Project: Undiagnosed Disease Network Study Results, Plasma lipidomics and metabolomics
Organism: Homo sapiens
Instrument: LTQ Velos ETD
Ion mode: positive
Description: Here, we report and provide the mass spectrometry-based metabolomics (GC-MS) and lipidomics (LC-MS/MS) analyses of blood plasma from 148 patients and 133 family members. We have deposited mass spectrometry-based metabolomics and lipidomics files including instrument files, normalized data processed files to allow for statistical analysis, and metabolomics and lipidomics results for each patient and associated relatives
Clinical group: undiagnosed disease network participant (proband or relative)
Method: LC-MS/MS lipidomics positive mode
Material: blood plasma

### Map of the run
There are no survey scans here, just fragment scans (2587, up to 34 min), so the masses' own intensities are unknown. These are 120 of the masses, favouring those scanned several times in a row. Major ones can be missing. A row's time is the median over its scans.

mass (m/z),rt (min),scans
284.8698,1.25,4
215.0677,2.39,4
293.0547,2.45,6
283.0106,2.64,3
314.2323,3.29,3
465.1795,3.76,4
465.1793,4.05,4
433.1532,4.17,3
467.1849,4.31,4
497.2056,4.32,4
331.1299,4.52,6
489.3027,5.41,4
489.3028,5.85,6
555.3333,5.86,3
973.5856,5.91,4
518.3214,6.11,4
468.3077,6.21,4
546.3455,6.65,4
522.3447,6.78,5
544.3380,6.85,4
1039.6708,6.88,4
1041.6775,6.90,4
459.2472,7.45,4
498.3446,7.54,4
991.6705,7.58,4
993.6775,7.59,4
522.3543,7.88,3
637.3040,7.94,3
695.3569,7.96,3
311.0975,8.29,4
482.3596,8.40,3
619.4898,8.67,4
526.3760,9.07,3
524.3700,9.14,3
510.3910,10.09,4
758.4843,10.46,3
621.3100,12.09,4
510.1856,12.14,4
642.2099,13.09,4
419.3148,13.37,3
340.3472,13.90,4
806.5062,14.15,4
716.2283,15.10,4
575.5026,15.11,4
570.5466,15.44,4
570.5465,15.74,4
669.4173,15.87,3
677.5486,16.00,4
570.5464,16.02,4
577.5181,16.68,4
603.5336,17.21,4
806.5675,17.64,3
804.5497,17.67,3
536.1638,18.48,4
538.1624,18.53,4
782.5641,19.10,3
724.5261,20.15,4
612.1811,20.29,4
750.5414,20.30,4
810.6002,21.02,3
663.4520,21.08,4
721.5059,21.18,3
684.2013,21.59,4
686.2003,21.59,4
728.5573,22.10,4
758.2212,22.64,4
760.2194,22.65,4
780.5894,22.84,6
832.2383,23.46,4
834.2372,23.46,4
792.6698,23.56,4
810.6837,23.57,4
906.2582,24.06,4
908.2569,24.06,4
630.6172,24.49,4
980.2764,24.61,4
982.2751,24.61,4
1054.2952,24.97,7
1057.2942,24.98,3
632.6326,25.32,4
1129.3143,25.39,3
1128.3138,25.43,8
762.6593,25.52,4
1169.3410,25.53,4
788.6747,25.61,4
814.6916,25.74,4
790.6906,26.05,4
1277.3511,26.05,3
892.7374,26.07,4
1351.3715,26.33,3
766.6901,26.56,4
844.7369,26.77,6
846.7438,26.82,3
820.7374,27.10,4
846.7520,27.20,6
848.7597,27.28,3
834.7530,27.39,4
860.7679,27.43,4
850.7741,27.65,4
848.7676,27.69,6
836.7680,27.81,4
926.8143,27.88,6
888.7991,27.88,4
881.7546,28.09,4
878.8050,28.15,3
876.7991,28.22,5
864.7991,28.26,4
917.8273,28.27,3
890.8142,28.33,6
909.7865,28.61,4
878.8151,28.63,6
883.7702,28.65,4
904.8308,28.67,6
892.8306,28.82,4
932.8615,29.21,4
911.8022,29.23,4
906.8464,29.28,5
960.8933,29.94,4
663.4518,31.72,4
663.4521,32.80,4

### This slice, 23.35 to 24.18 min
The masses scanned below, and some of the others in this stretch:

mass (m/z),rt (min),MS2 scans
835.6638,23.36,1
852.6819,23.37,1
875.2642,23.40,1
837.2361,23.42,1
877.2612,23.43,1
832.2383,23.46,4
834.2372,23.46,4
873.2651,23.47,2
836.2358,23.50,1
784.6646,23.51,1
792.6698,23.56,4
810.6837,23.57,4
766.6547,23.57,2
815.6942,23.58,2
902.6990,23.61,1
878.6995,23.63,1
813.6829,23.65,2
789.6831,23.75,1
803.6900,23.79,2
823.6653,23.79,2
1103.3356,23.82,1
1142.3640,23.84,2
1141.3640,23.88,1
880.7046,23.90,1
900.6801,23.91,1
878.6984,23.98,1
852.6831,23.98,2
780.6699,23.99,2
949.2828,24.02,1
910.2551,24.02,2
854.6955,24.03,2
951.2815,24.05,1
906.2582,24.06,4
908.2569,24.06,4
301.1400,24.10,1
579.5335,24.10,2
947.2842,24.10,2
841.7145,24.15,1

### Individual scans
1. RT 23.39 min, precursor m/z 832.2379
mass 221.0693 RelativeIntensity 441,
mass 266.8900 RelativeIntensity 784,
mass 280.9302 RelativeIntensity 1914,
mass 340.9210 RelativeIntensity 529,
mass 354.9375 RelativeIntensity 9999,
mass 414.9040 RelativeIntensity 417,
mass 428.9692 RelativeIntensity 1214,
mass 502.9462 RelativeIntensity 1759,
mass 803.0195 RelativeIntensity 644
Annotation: Reads as siloxane background ion. This scan alone may not settle the call. Estimated probability 0.93.

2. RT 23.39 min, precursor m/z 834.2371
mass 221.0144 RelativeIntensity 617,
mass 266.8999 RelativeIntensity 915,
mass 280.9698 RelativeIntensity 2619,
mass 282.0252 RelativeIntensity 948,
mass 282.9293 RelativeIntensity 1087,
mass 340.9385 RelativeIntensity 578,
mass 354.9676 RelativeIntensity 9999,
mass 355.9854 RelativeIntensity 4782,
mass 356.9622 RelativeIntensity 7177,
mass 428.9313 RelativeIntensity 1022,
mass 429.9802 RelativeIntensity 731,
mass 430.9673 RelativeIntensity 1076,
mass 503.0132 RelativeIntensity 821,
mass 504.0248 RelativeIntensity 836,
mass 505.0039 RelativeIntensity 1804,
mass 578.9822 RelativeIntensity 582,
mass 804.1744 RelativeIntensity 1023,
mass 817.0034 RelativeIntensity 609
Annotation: Reads as siloxane background ion. This scan alone may not settle the call. Estimated probability 0.93.

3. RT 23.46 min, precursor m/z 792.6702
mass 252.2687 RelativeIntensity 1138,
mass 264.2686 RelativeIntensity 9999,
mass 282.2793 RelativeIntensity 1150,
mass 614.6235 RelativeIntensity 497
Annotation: Probably HexCer 42:2;O2, C48H91NO8, as [M+H-H2O]+. Estimated probability 0.82.
Assigned peaks:
614.6235 = C42H80NO+ loss of C6H10O6
282.2793 = C18H36NO+
264.2686 = C18H34N+
252.2687 = C17H34N+

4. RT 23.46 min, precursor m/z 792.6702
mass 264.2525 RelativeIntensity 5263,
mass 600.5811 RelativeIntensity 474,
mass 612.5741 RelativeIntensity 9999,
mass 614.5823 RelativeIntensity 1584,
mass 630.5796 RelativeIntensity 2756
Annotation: Best ion formula, uncertain: C48H90NO7+. This scan alone may not settle the call.

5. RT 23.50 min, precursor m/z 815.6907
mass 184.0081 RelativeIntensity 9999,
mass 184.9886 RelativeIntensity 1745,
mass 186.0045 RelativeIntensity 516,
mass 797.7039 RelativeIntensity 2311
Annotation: A weak lead: SM 42:2;O2, C47H93N2O6P, [M+H]+. What was isolated is the M+2 isotope of that ion. Estimated probability 0.60.

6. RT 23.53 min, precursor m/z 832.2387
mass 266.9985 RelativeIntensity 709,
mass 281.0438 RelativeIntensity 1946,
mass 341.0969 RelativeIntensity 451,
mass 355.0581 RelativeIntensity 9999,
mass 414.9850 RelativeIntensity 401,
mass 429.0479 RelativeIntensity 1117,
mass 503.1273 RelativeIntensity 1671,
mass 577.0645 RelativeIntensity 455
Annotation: Reads as siloxane background ion. This scan alone may not settle the call. Estimated probability 0.93.

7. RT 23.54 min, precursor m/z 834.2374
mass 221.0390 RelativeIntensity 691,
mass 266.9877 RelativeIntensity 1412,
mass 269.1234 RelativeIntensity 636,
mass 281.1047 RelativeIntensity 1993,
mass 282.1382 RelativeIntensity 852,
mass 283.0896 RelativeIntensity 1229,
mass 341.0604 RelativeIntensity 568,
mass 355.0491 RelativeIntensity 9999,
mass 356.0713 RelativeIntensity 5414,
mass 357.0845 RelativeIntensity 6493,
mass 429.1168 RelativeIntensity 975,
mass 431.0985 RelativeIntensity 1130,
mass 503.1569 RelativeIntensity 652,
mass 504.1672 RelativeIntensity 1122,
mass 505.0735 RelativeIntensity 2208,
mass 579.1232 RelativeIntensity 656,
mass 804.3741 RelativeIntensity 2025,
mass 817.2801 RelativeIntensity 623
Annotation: Reads as siloxane background ion. This scan alone may not settle the call. Estimated probability 0.93.

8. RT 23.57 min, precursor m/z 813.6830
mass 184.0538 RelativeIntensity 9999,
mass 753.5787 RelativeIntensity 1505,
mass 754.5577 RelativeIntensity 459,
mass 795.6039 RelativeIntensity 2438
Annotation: Best ion formula, uncertain: C47H94N2O6P+. This scan alone may not settle the call.

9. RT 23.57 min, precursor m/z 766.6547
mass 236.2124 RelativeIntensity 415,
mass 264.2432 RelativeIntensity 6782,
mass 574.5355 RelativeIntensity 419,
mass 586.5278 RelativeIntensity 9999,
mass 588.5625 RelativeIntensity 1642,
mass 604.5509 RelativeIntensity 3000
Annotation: Ion formula C46H88NO7+; adduct and structure open. This scan alone may not settle the call.

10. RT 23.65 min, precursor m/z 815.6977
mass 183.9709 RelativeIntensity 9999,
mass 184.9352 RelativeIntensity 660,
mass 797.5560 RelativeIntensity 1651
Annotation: Best ion formula, uncertain: C47H96N2O6P+. This scan alone may not settle the call. Much of the strong signal is not assigned to this ion.

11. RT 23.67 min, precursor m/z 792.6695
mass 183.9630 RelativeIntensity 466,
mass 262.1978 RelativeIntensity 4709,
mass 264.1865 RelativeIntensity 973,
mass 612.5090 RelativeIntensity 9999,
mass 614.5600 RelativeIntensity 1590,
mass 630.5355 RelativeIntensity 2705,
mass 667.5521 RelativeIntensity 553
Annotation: Ion formula C48H90NO7+; adduct and structure open. This scan alone may not settle the call. Much of the strong signal is not assigned to this ion.

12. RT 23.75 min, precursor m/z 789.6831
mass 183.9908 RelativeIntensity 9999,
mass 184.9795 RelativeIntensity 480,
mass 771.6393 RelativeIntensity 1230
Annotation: Best ion formula, uncertain: C45H94N2O6P+. This scan alone may not settle the call.

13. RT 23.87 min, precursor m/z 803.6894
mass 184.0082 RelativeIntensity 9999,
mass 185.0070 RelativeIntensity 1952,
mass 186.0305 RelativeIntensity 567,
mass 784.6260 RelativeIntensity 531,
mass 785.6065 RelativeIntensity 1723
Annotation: Best ion formula, uncertain: C46H94N2O6P+. What was isolated is the M+2 isotope of that ion.

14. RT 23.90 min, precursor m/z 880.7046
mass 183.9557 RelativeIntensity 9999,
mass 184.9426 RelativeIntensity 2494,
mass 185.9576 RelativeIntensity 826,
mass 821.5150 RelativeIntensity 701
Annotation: Best ion formula, uncertain: C52H97NO7P+. What was isolated is the M+2 isotope of that ion. Estimated probability 0.59.

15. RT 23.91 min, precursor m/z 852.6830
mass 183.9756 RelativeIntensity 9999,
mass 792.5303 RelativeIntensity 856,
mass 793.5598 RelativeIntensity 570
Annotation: Ion formula C50H95NO7P+; adduct and structure open. This scan alone may not settle the call.

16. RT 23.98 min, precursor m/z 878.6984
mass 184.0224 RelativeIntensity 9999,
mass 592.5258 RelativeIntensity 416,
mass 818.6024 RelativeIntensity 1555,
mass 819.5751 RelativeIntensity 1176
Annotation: Best ion formula, uncertain: C52H97NO7P+. This scan alone may not settle the call.

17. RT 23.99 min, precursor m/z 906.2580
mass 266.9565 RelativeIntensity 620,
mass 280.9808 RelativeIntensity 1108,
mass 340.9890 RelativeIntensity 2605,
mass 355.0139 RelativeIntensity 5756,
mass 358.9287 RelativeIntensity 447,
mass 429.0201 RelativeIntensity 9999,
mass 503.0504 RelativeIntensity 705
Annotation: Reads as siloxane background ion. This scan alone may not settle the call. Estimated probability 0.93.

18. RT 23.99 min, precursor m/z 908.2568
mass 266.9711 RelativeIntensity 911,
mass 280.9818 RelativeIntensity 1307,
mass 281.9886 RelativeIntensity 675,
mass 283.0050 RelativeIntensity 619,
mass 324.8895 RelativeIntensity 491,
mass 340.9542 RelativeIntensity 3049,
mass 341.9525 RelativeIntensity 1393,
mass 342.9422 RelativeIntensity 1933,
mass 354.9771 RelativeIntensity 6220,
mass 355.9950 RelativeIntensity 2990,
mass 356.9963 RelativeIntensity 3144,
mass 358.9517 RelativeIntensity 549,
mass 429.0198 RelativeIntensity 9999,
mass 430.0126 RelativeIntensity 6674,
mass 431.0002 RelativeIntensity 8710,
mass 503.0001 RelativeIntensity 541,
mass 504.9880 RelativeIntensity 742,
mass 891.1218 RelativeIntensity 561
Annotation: Reads as siloxane background ion. This scan alone may not settle the call. Estimated probability 0.93.

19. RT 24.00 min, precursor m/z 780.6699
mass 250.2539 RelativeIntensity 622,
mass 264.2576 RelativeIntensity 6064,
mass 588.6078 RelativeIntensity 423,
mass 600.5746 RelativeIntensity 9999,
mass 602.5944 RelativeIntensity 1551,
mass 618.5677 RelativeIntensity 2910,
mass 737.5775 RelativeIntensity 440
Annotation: Ion formula C47H90NO7+; adduct and structure open. This scan alone may not settle the call.

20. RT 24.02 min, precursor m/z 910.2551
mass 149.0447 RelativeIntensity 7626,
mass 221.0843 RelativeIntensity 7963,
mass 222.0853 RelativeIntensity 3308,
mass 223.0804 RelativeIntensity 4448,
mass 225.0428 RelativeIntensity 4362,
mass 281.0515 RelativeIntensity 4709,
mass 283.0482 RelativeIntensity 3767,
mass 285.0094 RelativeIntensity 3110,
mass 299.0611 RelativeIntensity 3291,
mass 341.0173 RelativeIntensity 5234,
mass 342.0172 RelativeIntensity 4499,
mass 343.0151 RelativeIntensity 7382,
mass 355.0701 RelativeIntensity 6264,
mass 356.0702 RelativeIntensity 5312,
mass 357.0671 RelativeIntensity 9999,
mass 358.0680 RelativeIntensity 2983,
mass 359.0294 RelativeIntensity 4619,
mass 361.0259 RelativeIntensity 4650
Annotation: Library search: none. No formula scored well. Low-mass fragments fit 149.0447 C5H9O5+.

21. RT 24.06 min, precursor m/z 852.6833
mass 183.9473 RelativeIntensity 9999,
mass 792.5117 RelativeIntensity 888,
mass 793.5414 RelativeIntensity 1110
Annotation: Best ion formula, uncertain: C50H95NO7P+. This scan alone may not settle the call. Much of the strong signal is not assigned to this ion.

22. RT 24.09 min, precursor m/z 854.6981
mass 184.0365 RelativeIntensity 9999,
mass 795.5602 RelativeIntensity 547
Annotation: Best ion formula, uncertain: C50H97NO7P+. This scan alone may not settle the call. Estimated probability 0.71.
Assigned peaks:
184.0365 = C4H11NO5P+

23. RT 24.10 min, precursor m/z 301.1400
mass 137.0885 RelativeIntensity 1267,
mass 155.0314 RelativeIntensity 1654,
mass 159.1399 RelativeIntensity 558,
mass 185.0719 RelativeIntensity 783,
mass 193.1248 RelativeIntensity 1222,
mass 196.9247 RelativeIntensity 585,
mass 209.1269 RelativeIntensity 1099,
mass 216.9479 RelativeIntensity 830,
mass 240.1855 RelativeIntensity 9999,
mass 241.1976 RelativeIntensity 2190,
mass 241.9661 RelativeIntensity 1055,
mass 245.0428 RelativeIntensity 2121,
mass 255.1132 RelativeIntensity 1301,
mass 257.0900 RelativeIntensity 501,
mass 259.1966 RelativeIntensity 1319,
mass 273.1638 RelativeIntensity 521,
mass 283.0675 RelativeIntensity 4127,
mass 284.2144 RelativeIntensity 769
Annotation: Ion formula C16H22NaO4+; adduct and structure open. This ion alone may not settle the call.

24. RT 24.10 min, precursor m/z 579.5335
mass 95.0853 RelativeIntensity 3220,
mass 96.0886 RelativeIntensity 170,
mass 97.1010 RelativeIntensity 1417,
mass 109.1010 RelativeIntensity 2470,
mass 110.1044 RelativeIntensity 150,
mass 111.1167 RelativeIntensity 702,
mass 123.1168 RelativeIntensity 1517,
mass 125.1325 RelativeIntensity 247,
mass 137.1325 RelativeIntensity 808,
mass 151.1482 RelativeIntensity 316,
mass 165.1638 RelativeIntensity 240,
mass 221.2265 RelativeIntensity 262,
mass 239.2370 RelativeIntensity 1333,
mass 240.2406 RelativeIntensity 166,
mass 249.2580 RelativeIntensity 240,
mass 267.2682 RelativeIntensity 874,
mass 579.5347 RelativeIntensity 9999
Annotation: Best ion formula, uncertain: C37H71O4+.
Assigned peaks:
579.5347 = C37H71O4+ (precursor)
267.2682 = C18H35O+
249.2580 = C18H33+
239.2370 = C16H31O+
221.2265 = C16H29+
165.1638 = C12H21+
151.1482 = C11H19+
137.1325 = C10H17+
125.1325 = C9H17+
123.1168 = C9H15+
111.1167 = C8H15+
109.1010 = C8H13+
97.1010 = C7H13+
95.0853 = C7H11+

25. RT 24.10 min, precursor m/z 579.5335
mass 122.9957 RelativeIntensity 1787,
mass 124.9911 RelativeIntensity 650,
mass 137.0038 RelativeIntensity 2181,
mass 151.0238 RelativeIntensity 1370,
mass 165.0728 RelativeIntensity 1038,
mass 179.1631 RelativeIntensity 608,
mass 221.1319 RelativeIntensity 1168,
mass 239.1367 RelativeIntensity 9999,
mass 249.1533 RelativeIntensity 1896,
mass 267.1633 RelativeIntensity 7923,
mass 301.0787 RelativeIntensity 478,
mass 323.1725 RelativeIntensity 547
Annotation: Ion formula C37H71O4+; adduct and structure open. This scan alone may not settle the call.

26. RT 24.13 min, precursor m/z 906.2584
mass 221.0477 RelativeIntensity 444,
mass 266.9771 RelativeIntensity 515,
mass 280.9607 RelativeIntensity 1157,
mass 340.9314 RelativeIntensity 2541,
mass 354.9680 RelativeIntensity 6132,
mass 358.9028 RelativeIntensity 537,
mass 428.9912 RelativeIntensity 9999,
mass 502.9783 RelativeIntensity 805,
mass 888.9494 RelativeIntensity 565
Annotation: Reads as siloxane background ion. This scan alone may not settle the call. Estimated probability 0.93.

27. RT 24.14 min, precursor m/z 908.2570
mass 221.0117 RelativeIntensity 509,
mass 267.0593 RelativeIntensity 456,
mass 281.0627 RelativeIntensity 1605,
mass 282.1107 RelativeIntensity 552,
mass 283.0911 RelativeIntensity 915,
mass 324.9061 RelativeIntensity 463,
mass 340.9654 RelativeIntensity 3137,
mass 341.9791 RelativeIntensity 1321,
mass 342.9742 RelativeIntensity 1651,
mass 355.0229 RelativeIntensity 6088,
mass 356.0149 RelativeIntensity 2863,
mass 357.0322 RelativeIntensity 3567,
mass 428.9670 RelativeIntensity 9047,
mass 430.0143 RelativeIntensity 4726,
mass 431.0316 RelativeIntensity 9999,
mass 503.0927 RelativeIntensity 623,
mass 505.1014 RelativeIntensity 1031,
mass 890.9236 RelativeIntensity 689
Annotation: Reads as siloxane background ion. This scan alone may not settle the call. Estimated probability 0.93.

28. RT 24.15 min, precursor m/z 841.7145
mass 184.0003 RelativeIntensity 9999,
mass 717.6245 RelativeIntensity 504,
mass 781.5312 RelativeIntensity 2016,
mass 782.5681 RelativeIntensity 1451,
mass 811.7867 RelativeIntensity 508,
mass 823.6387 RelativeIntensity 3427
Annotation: Probably SM 44:2;O2, C49H97N2O6P, as [M+H]+. This scan alone may not settle the call. Estimated probability 0.84.
Assigned peaks:
717.6245 = C41H86N2O5P+ loss of C8H12O
184.0003 = C3H7NO6P+

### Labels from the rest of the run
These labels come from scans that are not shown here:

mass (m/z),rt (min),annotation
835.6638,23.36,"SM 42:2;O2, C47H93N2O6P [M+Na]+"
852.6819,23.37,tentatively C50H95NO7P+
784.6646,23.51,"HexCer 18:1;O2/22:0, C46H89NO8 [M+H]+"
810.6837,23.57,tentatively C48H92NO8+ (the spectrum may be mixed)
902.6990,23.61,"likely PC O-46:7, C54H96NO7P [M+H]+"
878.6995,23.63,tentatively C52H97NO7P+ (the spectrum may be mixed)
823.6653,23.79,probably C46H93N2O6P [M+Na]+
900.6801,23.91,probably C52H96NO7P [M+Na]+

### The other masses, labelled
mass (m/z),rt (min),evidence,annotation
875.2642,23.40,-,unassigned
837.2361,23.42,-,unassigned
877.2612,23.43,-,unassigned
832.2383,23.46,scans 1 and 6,probably a siloxane background ion
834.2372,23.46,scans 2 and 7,probably a siloxane background ion
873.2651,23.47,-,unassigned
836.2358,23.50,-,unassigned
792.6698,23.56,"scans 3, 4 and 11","likely HexCer 42:2;O2, C48H91NO8 [M+H-H2O]+"
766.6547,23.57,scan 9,probably C46H88NO7+
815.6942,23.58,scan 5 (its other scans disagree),perhaps an isotope peak of C47H94N2O6P+
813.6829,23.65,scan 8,tentatively C47H94N2O6P+
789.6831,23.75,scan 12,tentatively C45H94N2O6P+
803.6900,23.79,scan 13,perhaps an isotope peak of C46H94N2O6P+
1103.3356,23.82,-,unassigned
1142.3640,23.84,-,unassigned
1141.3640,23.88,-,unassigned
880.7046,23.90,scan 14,perhaps an isotope peak of C52H97NO7P+
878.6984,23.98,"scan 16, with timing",probably [M+H]+ of the molecule that gives 900.6801 (C52H96NO7P)
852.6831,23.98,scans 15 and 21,probably C50H95NO7P+
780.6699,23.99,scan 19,probably C47H90NO7+
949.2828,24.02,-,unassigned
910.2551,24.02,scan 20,unassigned
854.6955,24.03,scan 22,tentatively C50H97NO7P+
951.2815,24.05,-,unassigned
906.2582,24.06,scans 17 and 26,probably a siloxane background ion
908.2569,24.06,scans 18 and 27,probably a siloxane background ion
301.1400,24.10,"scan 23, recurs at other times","probably C16H22NaO4+ (perhaps background, or a peak's tail)"
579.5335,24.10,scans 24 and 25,tentatively C37H71O4+
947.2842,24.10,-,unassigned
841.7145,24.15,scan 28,"likely SM 44:2;O2, C49H97N2O6P [M+H]+"

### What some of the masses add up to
- At 23.91 min, 2 masses probably come from one molecule, C52H96NO7P: 900.6801 [M+Na]+ and 878.6984 [M+H]+.